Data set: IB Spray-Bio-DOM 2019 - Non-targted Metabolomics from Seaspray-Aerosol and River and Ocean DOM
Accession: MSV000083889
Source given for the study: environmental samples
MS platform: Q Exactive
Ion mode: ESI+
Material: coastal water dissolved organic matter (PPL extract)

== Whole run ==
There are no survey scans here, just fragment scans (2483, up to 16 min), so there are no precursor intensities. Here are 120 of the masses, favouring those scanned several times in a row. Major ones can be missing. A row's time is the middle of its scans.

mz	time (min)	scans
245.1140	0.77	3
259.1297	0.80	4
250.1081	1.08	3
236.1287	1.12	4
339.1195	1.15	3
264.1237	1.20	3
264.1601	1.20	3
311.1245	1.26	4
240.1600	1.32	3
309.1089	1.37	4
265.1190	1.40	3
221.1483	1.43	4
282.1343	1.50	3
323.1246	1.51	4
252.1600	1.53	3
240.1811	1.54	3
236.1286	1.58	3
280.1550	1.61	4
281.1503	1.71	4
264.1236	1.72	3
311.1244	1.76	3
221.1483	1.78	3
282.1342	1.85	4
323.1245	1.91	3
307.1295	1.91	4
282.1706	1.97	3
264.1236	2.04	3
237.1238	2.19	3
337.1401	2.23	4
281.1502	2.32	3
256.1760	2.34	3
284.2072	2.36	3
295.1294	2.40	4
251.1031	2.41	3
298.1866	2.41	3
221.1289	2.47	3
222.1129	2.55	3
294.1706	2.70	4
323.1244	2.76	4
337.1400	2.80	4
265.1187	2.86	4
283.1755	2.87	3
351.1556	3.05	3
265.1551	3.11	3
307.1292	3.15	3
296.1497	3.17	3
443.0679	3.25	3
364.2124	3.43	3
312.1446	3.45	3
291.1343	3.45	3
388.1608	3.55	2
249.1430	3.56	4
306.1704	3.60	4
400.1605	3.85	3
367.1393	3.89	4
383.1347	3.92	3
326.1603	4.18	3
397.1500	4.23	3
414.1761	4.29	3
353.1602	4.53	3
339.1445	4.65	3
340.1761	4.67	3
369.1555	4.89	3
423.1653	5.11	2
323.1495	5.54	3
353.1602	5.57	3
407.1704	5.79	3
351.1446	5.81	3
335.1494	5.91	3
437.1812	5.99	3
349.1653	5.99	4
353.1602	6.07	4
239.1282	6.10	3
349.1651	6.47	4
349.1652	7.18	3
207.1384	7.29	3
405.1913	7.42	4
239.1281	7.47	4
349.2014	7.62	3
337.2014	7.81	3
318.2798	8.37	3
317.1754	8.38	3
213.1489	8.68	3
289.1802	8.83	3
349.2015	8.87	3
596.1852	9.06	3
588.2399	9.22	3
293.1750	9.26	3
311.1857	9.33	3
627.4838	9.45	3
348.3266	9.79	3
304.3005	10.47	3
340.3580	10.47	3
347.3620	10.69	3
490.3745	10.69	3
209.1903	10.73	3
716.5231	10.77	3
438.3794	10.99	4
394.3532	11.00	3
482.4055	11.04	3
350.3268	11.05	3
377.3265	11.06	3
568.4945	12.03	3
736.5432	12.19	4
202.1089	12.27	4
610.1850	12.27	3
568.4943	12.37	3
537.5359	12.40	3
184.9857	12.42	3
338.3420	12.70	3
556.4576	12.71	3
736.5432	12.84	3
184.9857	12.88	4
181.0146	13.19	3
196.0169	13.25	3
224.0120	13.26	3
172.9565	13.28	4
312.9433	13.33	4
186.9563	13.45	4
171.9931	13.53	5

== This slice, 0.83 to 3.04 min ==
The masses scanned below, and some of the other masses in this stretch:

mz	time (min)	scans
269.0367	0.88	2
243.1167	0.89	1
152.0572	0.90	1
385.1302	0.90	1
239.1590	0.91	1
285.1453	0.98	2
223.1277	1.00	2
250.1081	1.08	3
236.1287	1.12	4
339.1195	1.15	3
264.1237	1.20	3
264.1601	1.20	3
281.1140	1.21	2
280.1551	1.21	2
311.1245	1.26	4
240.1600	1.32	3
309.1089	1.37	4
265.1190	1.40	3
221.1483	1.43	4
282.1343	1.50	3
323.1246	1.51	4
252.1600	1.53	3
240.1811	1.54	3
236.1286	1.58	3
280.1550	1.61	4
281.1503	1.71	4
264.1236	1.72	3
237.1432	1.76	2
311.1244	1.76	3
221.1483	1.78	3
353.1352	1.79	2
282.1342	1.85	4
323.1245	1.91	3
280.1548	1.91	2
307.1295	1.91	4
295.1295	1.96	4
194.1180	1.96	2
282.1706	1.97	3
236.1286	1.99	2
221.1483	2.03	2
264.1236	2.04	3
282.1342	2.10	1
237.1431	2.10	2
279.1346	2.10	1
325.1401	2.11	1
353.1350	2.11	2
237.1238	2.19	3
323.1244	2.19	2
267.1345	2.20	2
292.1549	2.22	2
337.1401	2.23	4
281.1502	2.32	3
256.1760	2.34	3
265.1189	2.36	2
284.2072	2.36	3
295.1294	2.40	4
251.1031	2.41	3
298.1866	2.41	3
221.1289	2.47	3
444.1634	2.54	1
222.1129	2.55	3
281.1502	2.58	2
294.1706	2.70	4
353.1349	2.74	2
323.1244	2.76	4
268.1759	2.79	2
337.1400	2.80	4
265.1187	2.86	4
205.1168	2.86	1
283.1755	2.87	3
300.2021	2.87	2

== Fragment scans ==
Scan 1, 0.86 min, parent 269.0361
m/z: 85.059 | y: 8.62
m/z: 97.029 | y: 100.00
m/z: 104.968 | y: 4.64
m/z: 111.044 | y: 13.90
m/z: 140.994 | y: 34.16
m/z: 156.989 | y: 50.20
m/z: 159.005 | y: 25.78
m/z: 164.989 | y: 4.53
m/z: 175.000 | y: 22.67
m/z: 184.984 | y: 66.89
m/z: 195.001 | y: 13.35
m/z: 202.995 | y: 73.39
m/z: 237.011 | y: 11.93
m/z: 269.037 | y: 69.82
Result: No confident formula. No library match.

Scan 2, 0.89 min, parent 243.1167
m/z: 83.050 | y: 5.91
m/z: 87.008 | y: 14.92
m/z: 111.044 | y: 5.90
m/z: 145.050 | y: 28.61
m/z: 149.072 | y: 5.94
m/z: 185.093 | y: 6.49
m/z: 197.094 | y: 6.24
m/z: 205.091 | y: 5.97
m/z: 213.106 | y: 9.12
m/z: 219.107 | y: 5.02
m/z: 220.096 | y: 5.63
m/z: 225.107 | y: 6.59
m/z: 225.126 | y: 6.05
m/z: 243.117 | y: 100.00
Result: Precursor loses H2O to 225.107, CH2O to 213.106. By mass alone: 111.044 C6H7O2+, 83.050 C5H7O+. No confident formula. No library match.

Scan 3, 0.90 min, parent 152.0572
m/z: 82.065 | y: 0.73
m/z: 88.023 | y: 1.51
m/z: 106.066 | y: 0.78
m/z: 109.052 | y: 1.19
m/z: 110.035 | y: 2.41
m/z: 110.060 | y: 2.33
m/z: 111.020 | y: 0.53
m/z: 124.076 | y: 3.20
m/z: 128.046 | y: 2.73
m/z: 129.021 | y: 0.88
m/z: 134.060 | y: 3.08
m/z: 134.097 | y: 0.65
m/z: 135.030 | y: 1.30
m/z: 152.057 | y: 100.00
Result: Composition C5H6N5O+; not identified further.

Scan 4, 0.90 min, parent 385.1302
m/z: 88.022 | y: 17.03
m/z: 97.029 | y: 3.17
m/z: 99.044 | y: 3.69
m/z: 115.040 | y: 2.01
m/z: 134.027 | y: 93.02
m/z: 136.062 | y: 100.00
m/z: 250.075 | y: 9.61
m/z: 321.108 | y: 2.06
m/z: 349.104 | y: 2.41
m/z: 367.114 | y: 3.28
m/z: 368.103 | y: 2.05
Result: Putatively S-adenosylhomocysteine (C14H20N6O5S, [M+H]+): Nc1ncnc2c1ncn2C1OC(CSCCC(N)C(=O)O)C(O)C1O.
Peaks:
- 250.075 = C9H16NO5S+ (C5H5N5 lost)
- 136.062 = C5H6N5+ protonated adenine
- 134.027 = C4H8NO2S+
- 99.044 = C5H7O2+
- 97.029 = C5H5O2+
- 88.022 = C3H6NS+

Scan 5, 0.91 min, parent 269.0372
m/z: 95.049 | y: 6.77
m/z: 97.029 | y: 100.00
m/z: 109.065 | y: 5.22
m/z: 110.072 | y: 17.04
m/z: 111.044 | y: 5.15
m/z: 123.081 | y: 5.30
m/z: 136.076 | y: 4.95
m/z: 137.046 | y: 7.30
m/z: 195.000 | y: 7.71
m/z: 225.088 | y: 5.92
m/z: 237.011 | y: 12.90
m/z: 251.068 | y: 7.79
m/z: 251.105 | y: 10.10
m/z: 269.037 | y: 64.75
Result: Precursor loses CH4O to 237.011. Formula candidates: C16H10ClO2+ 0.08. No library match.

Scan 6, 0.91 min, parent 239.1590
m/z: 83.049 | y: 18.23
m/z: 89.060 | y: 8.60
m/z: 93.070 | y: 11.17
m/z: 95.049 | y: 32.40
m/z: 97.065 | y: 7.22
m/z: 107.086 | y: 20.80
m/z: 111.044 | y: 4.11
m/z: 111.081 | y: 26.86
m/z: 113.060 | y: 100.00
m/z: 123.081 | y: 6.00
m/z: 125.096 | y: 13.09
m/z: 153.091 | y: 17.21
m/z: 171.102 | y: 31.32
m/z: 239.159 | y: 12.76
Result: By mass alone: 107.086 C8H11+, 93.070 C7H9+, 89.060 C4H9O2+. No confident formula. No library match.

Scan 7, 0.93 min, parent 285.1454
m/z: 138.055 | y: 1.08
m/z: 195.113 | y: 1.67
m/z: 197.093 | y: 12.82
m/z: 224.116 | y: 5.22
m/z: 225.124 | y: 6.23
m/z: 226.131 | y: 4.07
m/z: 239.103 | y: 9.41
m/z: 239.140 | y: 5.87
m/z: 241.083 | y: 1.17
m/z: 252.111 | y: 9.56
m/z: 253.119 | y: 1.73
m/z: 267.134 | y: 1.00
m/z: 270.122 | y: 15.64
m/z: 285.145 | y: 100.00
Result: [M+H]+ of C13H20N2O5, probably Palythene, CC=CNC1=C(OC)C(=NCC(=O)O)CC(O)(CO)C1. Confidence 0.76. Likely class: Carboxylic acids and derivatives.
Candidates for C13H20N2O5 [M+H]+, with the chance of each:
- 0.76 Palythene, CC=CNC1=C(OC)C(=NCC(=O)O)CC(O)(CO)C1
- 0.24 other
Peaks:
- 285.145 = precursor
- 270.122 = C12H18N2O5+•
- 267.134 = C13H19N2O4+ (H2O lost)
- 253.119 = C12H17N2O4+ (CH4O lost)
- 252.111 = C12H16N2O4+•
- 241.083 = C10H13N2O5+ (C3H8 lost)
- 239.140 = C12H19N2O3+ (CH2O2 lost)
- 239.103 = C11H15N2O4+ (C2H6O lost)
- 226.131 = C11H18N2O3+•
- 225.124 = C11H17N2O3+ (C2H4O2 lost)
- 224.116 = C11H16N2O3+•
- 197.093 = C9H13N2O3+ (C4H8O2 lost)
- 195.113 = C10H15N2O2+ (C3H6O3 lost)
- 138.055 = C7H8NO2+ (C6H13NO3 lost)

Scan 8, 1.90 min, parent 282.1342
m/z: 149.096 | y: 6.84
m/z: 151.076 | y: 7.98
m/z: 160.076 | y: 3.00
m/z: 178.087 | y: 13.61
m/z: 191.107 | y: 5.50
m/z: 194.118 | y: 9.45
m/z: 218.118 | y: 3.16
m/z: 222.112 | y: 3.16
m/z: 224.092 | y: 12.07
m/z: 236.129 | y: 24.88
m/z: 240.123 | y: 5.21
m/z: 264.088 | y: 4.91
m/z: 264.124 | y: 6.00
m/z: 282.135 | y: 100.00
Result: Likely formula C14H19NO5 ([M+H]+, ion C14H20NO5+). Confidence 0.95. Likely class: Carboxylic acids and derivatives.
Candidates for C14H19NO5 [M+H]+, with the chance of each:
- 0.22 CC(=O)C=CC=C(C)C1CNC(C(=O)O)C1CC(=O)O (in silico)
- 0.78 other
Peaks:
- 282.135 = precursor
- 264.124 = C14H18NO4+ (H2O lost)
- 240.123 = C12H18NO4+ (C2H2O lost)
- 236.129 = C13H18NO3+ (CH2O2 lost)
- 224.092 = C11H14NO4+ (C3H6O lost)
- 222.112 = C12H16NO3+ (C2H4O2 lost)
- 218.118 = C13H16NO2+ (CH2O2 + H2O lost)
- 194.118 = C11H16NO2+ (C3H4O3 lost)
- 191.107 = C12H15O2+ (C2H5NO3 lost)
- 178.087 = C10H12NO2+ (C4H8O3 lost)
- 160.076 = C10H10NO+ (C4H10O4 lost)
- 151.076 = C9H11O2+ (C5H9NO3 lost)
- 149.096 = C10H13O+ (C4H7NO4 lost)

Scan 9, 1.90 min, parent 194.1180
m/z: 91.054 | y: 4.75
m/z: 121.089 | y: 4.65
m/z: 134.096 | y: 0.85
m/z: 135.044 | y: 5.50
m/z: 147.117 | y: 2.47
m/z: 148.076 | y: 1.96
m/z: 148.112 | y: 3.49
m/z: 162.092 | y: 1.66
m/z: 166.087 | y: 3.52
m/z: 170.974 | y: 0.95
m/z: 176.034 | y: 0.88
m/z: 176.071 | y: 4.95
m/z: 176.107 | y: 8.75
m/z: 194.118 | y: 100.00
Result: Composition C11H16NO2+; not identified further. Confidence 1.00.
Peaks:
- 194.118 = precursor
- 176.107 = C11H14NO+ (H2O lost)
- 166.087 = C9H12NO2+ (C2H4 lost)
- 162.092 = C10H12NO+ (CH4O lost)
- 148.112 = C10H14N+ (CH2O2 lost)
- 148.076 = C9H10NO+ (C2H6O lost)
- 135.044 = C8H7O2+ (C3H9N lost)
- 134.096 = C9H12N+ (C2H4O2 lost)
- 121.089 = C8H11N+•
- 91.054 = C7H7+ (C4H9NO2 lost)

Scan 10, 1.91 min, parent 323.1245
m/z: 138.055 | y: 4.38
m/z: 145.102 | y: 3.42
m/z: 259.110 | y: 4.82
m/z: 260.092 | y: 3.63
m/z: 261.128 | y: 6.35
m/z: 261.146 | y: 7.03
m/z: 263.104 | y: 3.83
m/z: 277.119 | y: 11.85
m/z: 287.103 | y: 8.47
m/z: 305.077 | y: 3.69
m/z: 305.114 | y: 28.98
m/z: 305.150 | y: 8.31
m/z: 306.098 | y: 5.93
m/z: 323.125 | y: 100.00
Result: Composition C15H19N2O6+; not identified further. Confidence 0.99.
Peaks:
- 323.125 = precursor
- 306.098 = C15H16NO6+ (NH3 lost)
- 305.114 = C15H17N2O5+ (H2O lost)
- 287.103 = C15H15N2O4+ (2 H2O lost)
- 277.119 = C14H17N2O4+ (CH2O2 lost)
- 263.104 = C13H15N2O4+ (C2H4O2 lost)
- 260.092 = C14H14NO4+ (CH5NO2 lost)
- 145.102 = C11H13+ (C4H6N2O6 lost)
- 138.055 = C7H8NO2+ (C8H11NO4 lost)

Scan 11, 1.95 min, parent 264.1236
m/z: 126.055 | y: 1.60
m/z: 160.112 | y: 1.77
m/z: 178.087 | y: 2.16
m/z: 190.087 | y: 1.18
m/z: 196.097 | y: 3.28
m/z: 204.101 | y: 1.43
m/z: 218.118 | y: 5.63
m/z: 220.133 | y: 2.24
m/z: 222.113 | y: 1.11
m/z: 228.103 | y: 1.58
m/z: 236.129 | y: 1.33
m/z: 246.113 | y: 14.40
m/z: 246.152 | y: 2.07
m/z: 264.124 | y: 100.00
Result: Composition C14H18NO4+; not identified further. Confidence 1.00.
Peaks:
- 264.124 = precursor
- 246.113 = C14H16NO3+ (H2O lost)
- 236.129 = C13H18NO3+ (CO lost)
- 228.103 = C14H14NO2+ (2 H2O lost)
- 222.113 = C12H16NO3+ (C2H2O lost)
- 220.133 = C13H18NO2+ (CO2 lost)
- 218.118 = C13H16NO2+ (CH2O2 lost)
- 196.097 = C10H14NO3+ (C4H4O lost)
- 190.087 = C11H12NO2+ (C3H6O2 lost)
- 178.087 = C10H12NO2+ (C4H6O2 lost)
- 160.112 = C11H14N+ (C3H4O4 lost)
- 126.055 = C6H8NO2+ (C8H10O2 lost)

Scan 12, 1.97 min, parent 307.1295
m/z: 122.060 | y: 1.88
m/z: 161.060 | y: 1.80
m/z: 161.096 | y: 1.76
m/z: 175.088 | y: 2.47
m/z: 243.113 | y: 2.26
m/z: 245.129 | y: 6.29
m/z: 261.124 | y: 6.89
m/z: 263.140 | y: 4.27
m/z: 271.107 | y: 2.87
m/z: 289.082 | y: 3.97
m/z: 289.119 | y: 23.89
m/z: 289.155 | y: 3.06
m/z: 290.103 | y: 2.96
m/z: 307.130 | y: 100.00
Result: Composition C15H19N2O5+; not identified further. Confidence 0.99.
Peaks:
- 307.130 = precursor
- 290.103 = C15H16NO5+ (NH3 lost)
- 289.119 = C15H17N2O4+ (H2O lost)
- 271.107 = C15H15N2O3+ (2 H2O lost)
- 263.140 = C14H19N2O3+ (CO2 lost)
- 261.124 = C14H17N2O3+ (CH2O2 lost)
- 245.129 = C14H17N2O2+ (CH2O3 lost)
- 243.113 = C14H15N2O2+ (CH2O2 + H2O lost)
- 161.096 = C11H13O+ (C4H6N2O4 lost)
- 161.060 = C10H9O2+ (C5H10N2O3 lost)
- 122.060 = C7H8NO+ (C8H11NO4 lost)

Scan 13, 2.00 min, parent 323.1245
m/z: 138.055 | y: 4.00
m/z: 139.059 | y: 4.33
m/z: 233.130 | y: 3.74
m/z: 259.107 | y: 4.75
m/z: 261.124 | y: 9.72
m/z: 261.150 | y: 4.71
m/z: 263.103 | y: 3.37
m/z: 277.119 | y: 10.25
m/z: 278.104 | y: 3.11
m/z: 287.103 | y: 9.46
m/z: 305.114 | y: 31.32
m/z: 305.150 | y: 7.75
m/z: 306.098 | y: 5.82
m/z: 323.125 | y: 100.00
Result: Composition C15H19N2O6+; not identified further. Confidence 0.99.
Peaks:
- 323.125 = precursor
- 306.098 = C15H16NO6+ (NH3 lost)
- 305.114 = C15H17N2O5+ (H2O lost)
- 287.103 = C15H15N2O4+ (2 H2O lost)
- 278.104 = C14H16NO5+ (CH3NO lost)
- 277.119 = C14H17N2O4+ (CH2O2 lost)
- 263.103 = C13H15N2O4+ (C2H4O2 lost)
- 261.124 = C14H17N2O3+ (CH2O3 lost)
- 259.107 = C14H15N2O3+ (CH2O2 + H2O lost)
- 138.055 = C7H8NO2+ (C8H11NO4 lost)

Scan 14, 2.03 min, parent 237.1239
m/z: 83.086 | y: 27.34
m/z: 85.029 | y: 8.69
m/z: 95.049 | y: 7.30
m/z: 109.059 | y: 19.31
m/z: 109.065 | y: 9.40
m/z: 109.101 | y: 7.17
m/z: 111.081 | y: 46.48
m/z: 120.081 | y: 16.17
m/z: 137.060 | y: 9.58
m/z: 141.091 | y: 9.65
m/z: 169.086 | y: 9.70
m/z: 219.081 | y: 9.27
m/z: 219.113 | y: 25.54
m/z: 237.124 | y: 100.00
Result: Composition C12H17N2O3+; not identified further. Confidence 1.00.
Peaks:
- 237.124 = precursor
- 219.113 = C12H15N2O2+ (H2O lost)
- 169.086 = C9H13O3+ (C3H4N2 lost)
- 141.091 = C8H13O2+ (C4H4N2O lost)
- 137.060 = C8H9O2+ (C4H8N2O lost)
- 120.081 = C8H10N+ (C4H7NO3 lost)
- 111.081 = C7H11O+ (C5H6N2O2 lost)
- 109.101 = C8H13+ (C4H4N2O3 lost)
- 109.065 = C7H9O+ (C5H8N2O2 lost)
- 95.049 = C6H7O+ (C6H10N2O2 lost)
- 85.029 = C4H5O2+ (C8H12N2O lost)
- 83.086 = C6H11+ (C6H6N2O3 lost)

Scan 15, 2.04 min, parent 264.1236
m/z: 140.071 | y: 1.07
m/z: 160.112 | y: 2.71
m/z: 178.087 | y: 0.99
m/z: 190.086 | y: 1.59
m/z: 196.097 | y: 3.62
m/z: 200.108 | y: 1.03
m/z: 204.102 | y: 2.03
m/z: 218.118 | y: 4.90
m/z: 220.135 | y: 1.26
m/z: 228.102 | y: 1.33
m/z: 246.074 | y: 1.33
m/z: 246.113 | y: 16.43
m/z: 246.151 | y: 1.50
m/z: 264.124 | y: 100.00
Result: Composition C14H18NO4+; not identified further. Confidence 1.00.
Peaks:
- 264.124 = precursor
- 246.113 = C14H16NO3+ (H2O lost)
- 228.102 = C14H14NO2+ (2 H2O lost)
- 220.135 = C13H18NO2+ (CO2 lost)
- 218.118 = C13H16NO2+ (CH2O2 lost)
- 204.102 = C12H14NO2+ (C2H4O2 lost)
- 200.108 = C13H14NO+ (CH2O2 + H2O lost)
- 196.097 = C10H14NO3+ (C4H4O lost)
- 190.086 = C11H12NO2+ (C3H6O2 lost)
- 178.087 = C10H12NO2+ (C4H6O2 lost)
- 160.112 = C11H14N+ (C3H4O4 lost)
- 140.071 = C7H10NO2+ (C7H8O2 lost)

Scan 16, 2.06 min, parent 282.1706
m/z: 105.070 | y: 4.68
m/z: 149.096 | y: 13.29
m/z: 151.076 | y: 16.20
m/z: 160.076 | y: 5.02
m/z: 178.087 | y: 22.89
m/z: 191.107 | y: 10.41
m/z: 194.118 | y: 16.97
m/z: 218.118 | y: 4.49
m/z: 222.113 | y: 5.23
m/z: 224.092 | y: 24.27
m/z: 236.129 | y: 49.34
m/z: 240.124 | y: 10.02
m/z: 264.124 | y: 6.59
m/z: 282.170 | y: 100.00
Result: Composition C15H24NO4+; not identified further. Confidence 1.00.
Peaks:
- 282.170 = precursor
- 240.124 = C12H18NO4+ (C3H6 lost)
- 236.129 = C13H18NO3+ (C2H6O lost)
- 224.092 = C11H14NO4+ (C4H10 lost)
- 222.113 = C12H16NO3+ (C3H8O lost)
- 218.118 = C13H16NO2+
- 194.118 = C11H16NO2+ (C4H8O2 lost)
- 191.107 = C12H15O2+ (C3H9NO2 lost)
- 178.087 = C10H12NO2+ (C5H12O2 lost)
- 151.076 = C9H11O2+ (C6H13NO2 lost)
- 149.096 = C10H13O+ (C5H11NO3 lost)
- 105.070 = C8H9+ (C7H15NO4 lost)

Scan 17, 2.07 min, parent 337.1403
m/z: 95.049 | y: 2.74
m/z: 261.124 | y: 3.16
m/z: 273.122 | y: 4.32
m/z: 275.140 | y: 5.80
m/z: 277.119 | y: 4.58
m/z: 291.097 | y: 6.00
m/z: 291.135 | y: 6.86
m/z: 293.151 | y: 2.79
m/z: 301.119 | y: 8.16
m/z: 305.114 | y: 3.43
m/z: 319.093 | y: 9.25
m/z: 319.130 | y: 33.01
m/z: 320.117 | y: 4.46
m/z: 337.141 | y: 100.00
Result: Likely formula C16H20N2O6 ([M+H]+, ion C16H21N2O6+). Confidence 0.76.
Peaks:
- 337.141 = precursor
- 319.130 = C16H19N2O5+ (H2O lost)
- 305.114 = C15H17N2O5+ (CH4O lost)
- 301.119 = C16H17N2O4+ (2 H2O lost)
- 291.135 = C15H19N2O4+ (CH2O2 lost)
- 291.097 = C14H15N2O5+ (C2H6O lost)
- 277.119 = C14H17N2O4+ (C2H4O2 lost)
- 275.140 = C15H19N2O3+ (CH2O3 lost)
- 273.122 = C12H19NO6+•
- 261.124 = C14H17N2O3+ (C2H4O3 lost)
- 95.049 = C6H7O+

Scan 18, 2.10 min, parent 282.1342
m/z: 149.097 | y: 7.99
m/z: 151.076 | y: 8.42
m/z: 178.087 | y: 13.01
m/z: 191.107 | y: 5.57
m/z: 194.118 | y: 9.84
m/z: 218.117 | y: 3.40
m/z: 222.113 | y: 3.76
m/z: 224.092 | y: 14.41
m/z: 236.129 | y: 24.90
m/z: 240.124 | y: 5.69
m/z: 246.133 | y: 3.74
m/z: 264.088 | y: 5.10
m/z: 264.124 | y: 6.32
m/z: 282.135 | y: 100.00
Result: Likely formula C14H19NO5 ([M+H]+, ion C14H20NO5+). Confidence 0.94. Likely class: Carboxylic acids and derivatives.
Candidates for C14H19NO5 [M+H]+, with the chance of each:
- 0.22 CC(=O)C=CC=C(C)C1CNC(C(=O)O)C1CC(=O)O (in silico)
- 0.78 other
Peaks:
- 282.135 = precursor
- 264.124 = C14H18NO4+ (H2O lost)
- 240.124 = C12H18NO4+ (C2H2O lost)
- 236.129 = C13H18NO3+ (CH2O2 lost)
- 224.092 = C11H14NO4+ (C3H6O lost)
- 222.113 = C12H16NO3+ (C2H4O2 lost)
- 218.117 = C13H16NO2+ (CH2O2 + H2O lost)
- 194.118 = C11H16NO2+ (C3H4O3 lost)
- 191.107 = C12H15O2+ (C2H5NO3 lost)
- 178.087 = C10H12NO2+ (C4H8O3 lost)
- 151.076 = C9H11O2+ (C5H9NO3 lost)
- 149.097 = C10H13O+ (C4H7NO4 lost)

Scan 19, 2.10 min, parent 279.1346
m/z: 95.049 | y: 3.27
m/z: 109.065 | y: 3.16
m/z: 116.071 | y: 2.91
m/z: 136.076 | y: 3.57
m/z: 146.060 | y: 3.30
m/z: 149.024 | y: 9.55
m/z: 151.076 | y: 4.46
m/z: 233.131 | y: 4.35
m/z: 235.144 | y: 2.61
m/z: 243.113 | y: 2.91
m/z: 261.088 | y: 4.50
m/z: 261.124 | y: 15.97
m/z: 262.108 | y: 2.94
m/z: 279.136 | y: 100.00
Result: Composition C14H19N2O4+; not identified further. Confidence 0.98.
Peaks:
- 279.136 = precursor
- 262.108 = C14H16NO4+ (NH3 lost)
- 261.124 = C14H17N2O3+ (H2O lost)
- 243.113 = C14H15N2O2+ (2 H2O lost)
- 235.144 = C13H19N2O2+ (CO2 lost)
- 151.076 = C9H11O2+ (C5H8N2O2 lost)
- 149.024 = C8H5O3+ (C6H14N2O lost)
- 146.060 = C9H8NO+ (C5H11NO3 lost)
- 136.076 = C8H10NO+ (C6H9NO3 lost)
- 116.071 = C5H10NO2+ (C9H9NO2 lost)
- 109.065 = C7H9O+ (C7H10N2O3 lost)
- 95.049 = C6H7O+ (C8H12N2O3 lost)

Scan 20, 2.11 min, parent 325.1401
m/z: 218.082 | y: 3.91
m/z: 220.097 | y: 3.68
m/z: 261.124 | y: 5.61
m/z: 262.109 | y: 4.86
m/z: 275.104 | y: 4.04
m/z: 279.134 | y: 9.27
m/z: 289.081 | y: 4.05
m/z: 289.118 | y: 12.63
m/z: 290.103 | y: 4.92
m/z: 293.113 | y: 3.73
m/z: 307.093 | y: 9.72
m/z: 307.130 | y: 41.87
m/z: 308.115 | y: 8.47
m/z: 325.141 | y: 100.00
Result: Composition C15H21N2O6+; not identified further. Confidence 0.99.
Peaks:
- 325.141 = precursor
- 307.130 = C15H19N2O5+ (H2O lost)
- 293.113 = C14H17N2O5+ (CH4O lost)
- 290.103 = C15H16NO5+ (H2O + NH3 lost)
- 289.118 = C15H17N2O4+ (2 H2O lost)
- 279.134 = C14H19N2O4+ (CH2O2 lost)
- 275.104 = C14H15N2O4+
- 262.109 = C14H16NO4+ (CH5NO2 lost)
- 261.124 = C14H17N2O3+ (CH2O2 + H2O lost)
- 220.097 = C12H14NO3+ (C3H7NO3 lost)
- 218.082 = C12H12NO3+ (C3H9NO3 lost)

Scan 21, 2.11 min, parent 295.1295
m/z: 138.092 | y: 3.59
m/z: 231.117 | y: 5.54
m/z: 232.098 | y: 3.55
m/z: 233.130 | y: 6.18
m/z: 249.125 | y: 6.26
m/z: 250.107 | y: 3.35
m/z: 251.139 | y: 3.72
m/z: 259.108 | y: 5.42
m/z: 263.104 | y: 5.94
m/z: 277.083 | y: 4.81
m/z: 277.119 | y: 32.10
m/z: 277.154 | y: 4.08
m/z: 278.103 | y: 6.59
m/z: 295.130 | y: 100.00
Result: Composition C14H19N2O5+; not identified further. Confidence 1.00.
Peaks:
- 295.130 = precursor
- 278.103 = C14H16NO5+ (NH3 lost)
- 277.119 = C14H17N2O4+ (H2O lost)
- 263.104 = C13H15N2O4+ (CH4O lost)
- 259.108 = C14H15N2O3+ (2 H2O lost)
- 251.139 = C13H19N2O3+ (CO2 lost)
- 138.092 = C8H12NO+ (C6H7NO4 lost)

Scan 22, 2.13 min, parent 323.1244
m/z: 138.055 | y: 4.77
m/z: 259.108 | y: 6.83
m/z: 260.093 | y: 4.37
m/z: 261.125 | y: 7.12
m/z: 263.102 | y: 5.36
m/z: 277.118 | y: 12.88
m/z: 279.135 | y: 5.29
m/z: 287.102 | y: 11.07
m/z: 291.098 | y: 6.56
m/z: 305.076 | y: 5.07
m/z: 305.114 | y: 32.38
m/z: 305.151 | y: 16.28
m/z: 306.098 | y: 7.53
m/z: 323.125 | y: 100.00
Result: Composition C15H19N2O6+; not identified further. Confidence 0.99.
Peaks:
- 323.125 = precursor
- 306.098 = C15H16NO6+ (NH3 lost)
- 305.114 = C15H17N2O5+ (H2O lost)
- 291.098 = C14H15N2O5+ (CH4O lost)
- 287.102 = C15H15N2O4+ (2 H2O lost)
- 279.135 = C14H19N2O4+ (CO2 lost)
- 277.118 = C14H17N2O4+ (CH2O2 lost)
- 260.093 = C14H14NO4+ (CH5NO2 lost)
- 259.108 = C14H15N2O3+ (CH2O2 + H2O lost)
- 138.055 = C7H8NO2+ (C8H11NO4 lost)

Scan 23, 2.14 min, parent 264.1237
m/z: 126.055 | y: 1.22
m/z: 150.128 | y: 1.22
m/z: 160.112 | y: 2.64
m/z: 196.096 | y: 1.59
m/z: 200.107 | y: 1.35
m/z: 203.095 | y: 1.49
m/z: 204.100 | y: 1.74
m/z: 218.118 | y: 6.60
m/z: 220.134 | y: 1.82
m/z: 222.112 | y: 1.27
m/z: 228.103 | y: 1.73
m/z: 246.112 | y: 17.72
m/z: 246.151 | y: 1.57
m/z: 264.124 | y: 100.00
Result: Composition C14H18NO4+; not identified further. Confidence 1.00.
Peaks:
- 264.124 = precursor
- 246.112 = C14H16NO3+ (H2O lost)
- 228.103 = C14H14NO2+ (2 H2O lost)
- 222.112 = C12H16NO3+ (C2H2O lost)
- 220.134 = C13H18NO2+ (CO2 lost)
- 218.118 = C13H16NO2+ (CH2O2 lost)
- 200.107 = C13H14NO+ (CH2O2 + H2O lost)
- 160.112 = C11H14N+ (C3H4O4 lost)
- 150.128 = C10H16N+ (C4H2O4 lost)
- 126.055 = C6H8NO2+ (C8H10O2 lost)

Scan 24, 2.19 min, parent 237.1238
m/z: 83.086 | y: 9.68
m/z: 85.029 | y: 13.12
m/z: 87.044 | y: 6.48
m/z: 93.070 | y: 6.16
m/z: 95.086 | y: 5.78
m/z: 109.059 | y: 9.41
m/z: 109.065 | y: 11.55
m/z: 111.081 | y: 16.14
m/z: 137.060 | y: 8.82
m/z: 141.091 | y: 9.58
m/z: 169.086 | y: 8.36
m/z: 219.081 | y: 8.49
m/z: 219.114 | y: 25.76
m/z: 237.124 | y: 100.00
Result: Likely formula C12H16N2O3 ([M+H]+, ion C12H17N2O3+). Confidence 0.78.
Candidates for C12H16N2O3 [M+H]+, with the chance of each:
- 0.06 Cyclobarbital, CCC1(C2=CCCCC2)C(=O)NC(=O)NC1=O
- 0.04 Hexobarbital, CN1C(=O)NC(=O)C(C)(C2=CCCCC2)C1=O
- 0.90 other
Peaks:
- 237.124 = precursor
- 219.114 = C12H15N2O2+ (H2O lost)
- 169.086 = C9H13O3+ (C3H4N2 lost)
- 141.091 = C8H13O2+ (C4H4N2O lost)
- 137.060 = C8H9O2+ (C4H8N2O lost)
- 111.081 = C7H11O+ (C5H6N2O2 lost)
- 109.065 = C7H9O+ (C5H8N2O2 lost)
- 95.086 = C7H11+ (C5H6N2O3 lost)
- 93.070 = C7H9+ (C5H8N2O3 lost)
- 87.044 = C4H7O2+ (C8H10N2O lost)
- 85.029 = C4H5O2+ (C8H12N2O lost)
- 83.086 = C6H11+ (C6H6N2O3 lost)

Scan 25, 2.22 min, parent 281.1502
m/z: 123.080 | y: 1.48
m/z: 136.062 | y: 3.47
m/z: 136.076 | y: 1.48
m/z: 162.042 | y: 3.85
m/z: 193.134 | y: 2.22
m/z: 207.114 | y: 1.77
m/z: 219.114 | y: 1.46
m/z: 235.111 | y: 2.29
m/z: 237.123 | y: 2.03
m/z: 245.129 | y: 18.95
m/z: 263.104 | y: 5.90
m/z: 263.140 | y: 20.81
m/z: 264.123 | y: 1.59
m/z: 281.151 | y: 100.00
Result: Composition C14H21N2O4+; not identified further. Confidence 0.99.
Candidates for C14H20N2O4 [M+H]+, with the chance of each:
- 0.15 NCCCC(NC(Cc1ccccc1)C(=O)O)C(=O)O
- 0.09 2,5-bis(propylamino)terephthalic acid, CCCNc1cc(C(=O)O)c(NCCC)cc1C(=O)O
- 0.76 other
Peaks:
- 281.151 = precursor
- 264.123 = C14H18NO4+ (NH3 lost)
- 263.140 = C14H19N2O3+ (H2O lost)
- 245.129 = C14H17N2O2+ (2 H2O lost)
- 237.123 = C12H17N2O3+ (C2H4O lost)
- 219.114 = C12H15N2O2+ (C2H6O2 lost)
- 207.114 = C11H15N2O2+ (C3H6O2 lost)
- 193.134 = C11H17N2O+ (C3H4O3 lost)
- 136.076 = C8H10NO+ (C6H11NO3 lost)
- 123.080 = C8H11O+ (C6H10N2O3 lost)

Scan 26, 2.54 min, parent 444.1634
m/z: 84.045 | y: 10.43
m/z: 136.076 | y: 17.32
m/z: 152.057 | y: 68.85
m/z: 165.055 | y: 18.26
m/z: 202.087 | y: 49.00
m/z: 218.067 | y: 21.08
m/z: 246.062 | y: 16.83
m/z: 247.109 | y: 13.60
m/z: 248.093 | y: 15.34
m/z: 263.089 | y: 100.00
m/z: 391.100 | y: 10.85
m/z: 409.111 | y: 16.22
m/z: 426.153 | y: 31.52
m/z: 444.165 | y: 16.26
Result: Likely formula C19H21N7O6 ([M+H]+, ion C19H22N7O6+). Confidence 0.95. Likely class: Carboxylic acids and derivatives.
Peaks:
- 444.165 = precursor
- 426.153 = C19H20N7O5+ (H2O lost)
- 263.089 = C10H11N6O3+ (C9H11NO3 lost)
- 247.109 = C13H15N2O3+ (C6H7N5O3 lost)
- 246.062 = C10H8N5O3+ (C9H14N2O3 lost)
- 218.067 = C9H8N5O2+
- 202.087 = C12H12NO2+
- 165.055 = C9H9O3+
- 152.057 = C5H6N5O+
- 136.076 = C8H10NO+
- 84.045 = C4H6NO+

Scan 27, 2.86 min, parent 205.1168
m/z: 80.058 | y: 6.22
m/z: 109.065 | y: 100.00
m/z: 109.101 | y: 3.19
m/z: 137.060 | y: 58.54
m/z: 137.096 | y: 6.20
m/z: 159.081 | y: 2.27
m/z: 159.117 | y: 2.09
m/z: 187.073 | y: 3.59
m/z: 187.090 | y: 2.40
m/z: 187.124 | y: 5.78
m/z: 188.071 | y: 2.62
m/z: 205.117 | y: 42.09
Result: By mass alone: 137.096 C9H13O+. No confident formula. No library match.

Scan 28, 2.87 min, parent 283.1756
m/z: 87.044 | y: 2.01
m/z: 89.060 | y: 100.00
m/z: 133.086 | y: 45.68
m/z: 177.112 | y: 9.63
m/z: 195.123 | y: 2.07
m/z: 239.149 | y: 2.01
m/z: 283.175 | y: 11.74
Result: Level 2: Hexaethylene glycol | C12H26O7 | [M+H]+ | OCCOCCOCCOCCOCCOCCO.
Peaks:
- 283.175 = precursor
- 239.149 = C10H23O6+ (C2H4O lost)
- 195.123 = C8H19O5+ (C4H8O2 lost)
- 177.112 = C8H17O4+ (C4H10O3 lost)
- 133.086 = C6H13O3+ (C6H14O4 lost)
- 89.060 = C4H9O2+ (C8H18O5 lost)
- 87.044 = C4H7O2+

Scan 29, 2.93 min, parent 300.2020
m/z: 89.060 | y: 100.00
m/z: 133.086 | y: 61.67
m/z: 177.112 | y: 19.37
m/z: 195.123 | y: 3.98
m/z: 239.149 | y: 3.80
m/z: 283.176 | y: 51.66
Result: Comes out with scan 28, and the two masses fit one molecule, C12H26O7, as [M+H]+ there and [M+NH4]+ here. [M+NH4]+ of C12H26O7, probably Hexaethylene glycol, OCCOCCOCCOCCOCCOCCO. Confidence 0.77. Likely class: Organooxygen compounds.
Candidates for C12H26O7 [M+NH4]+, with the chance of each:
- 0.77 Hexaethylene glycol, OCCOCCOCCOCCOCCOCCO
- 0.23 other
Peaks:
- 283.176 = C12H27O7+ (NH3 lost)
- 133.086 = C6H13O3+
- 89.060 = C4H9O2+

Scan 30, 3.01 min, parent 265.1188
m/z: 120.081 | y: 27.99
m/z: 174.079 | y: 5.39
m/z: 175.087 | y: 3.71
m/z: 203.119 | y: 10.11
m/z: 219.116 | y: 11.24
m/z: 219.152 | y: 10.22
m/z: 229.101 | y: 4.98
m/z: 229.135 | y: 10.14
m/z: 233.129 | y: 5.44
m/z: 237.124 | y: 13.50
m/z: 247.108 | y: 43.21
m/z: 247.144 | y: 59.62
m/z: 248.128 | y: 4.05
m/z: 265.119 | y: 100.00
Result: Composition C13H17N2O4+; not identified further. Confidence 0.99.
Peaks:
- 265.119 = precursor
- 247.108 = C13H15N2O3+ (H2O lost)
- 237.124 = C12H17N2O3+ (CO lost)
- 203.119 = C12H15N2O+ (CH2O3 lost)
- 175.087 = C10H11N2O+ (C3H6O3 lost)
- 120.081 = C8H10N+ (C5H7NO4 lost)

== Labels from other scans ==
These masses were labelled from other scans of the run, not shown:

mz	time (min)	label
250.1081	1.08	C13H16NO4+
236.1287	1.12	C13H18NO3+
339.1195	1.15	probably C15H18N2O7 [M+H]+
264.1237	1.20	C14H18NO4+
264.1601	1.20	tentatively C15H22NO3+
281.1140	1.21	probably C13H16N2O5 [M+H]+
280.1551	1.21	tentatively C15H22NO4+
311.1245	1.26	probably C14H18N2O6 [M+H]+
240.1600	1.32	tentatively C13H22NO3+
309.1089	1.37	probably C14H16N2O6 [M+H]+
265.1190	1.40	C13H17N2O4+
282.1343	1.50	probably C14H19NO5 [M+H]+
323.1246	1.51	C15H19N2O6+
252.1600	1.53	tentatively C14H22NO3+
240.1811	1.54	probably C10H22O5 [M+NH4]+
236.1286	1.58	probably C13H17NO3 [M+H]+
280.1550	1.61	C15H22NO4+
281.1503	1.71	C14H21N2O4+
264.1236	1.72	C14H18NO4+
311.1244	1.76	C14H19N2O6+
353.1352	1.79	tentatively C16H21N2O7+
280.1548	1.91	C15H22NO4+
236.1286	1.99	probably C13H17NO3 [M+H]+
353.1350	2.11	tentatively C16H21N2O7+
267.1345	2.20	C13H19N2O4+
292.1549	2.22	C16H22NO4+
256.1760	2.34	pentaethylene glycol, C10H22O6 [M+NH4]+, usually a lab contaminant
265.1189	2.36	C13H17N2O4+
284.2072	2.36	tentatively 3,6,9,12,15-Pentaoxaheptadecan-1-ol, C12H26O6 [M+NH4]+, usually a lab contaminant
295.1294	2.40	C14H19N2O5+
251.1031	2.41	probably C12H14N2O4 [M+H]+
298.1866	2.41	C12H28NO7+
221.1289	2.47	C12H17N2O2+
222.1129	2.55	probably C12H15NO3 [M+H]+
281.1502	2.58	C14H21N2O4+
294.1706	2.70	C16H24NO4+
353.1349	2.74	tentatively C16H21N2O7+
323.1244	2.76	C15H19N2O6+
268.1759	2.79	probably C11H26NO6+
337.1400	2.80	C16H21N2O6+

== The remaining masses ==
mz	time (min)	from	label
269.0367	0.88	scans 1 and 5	unknown
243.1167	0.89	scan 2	unknown
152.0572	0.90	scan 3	probably C5H6N5O+
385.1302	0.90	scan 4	putatively S-adenosylhomocysteine, C14H20N6O5S [M+H]+
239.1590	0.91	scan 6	unknown
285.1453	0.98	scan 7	likely Palythene, C13H20N2O5 [M+H]+
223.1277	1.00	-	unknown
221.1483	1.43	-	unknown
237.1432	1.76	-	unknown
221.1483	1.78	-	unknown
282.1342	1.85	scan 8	probably C14H19NO5 [M+H]+
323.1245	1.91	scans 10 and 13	C15H19N2O6+
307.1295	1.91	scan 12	C15H19N2O5+
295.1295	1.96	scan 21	C14H19N2O5+
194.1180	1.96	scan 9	C11H16NO2+
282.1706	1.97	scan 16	C15H24NO4+
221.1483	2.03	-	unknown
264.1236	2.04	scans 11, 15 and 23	C14H18NO4+
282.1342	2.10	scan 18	probably C14H19NO5 [M+H]+
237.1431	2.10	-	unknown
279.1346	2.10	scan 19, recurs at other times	C14H19N2O4+ (perhaps background, or a peak's tail)
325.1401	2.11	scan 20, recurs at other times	C15H21N2O6+ (perhaps background, or a peak's tail)
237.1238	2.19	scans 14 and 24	probably C12H16N2O3 [M+H]+
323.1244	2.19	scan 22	C15H19N2O6+
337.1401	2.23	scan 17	probably C16H20N2O6 [M+H]+
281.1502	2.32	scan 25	C14H21N2O4+
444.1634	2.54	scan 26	probably C19H21N7O6 [M+H]+
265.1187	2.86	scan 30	C13H17N2O4+
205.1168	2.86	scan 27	unknown
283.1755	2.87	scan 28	putatively Hexaethylene glycol, C12H26O7 [M+H]+, usually a lab contaminant
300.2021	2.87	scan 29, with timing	probably [M+NH4]+ of the molecule that gives 283.1755 (putatively Hexaethylene glycol), usually a lab contaminant

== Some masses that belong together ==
- At 2.87 min, 2 masses probably come from one molecule, putatively Hexaethylene glycol (C12H26O7), usually a lab contaminant: 283.1755 [M+H]+ and 300.2021 [M+NH4]+.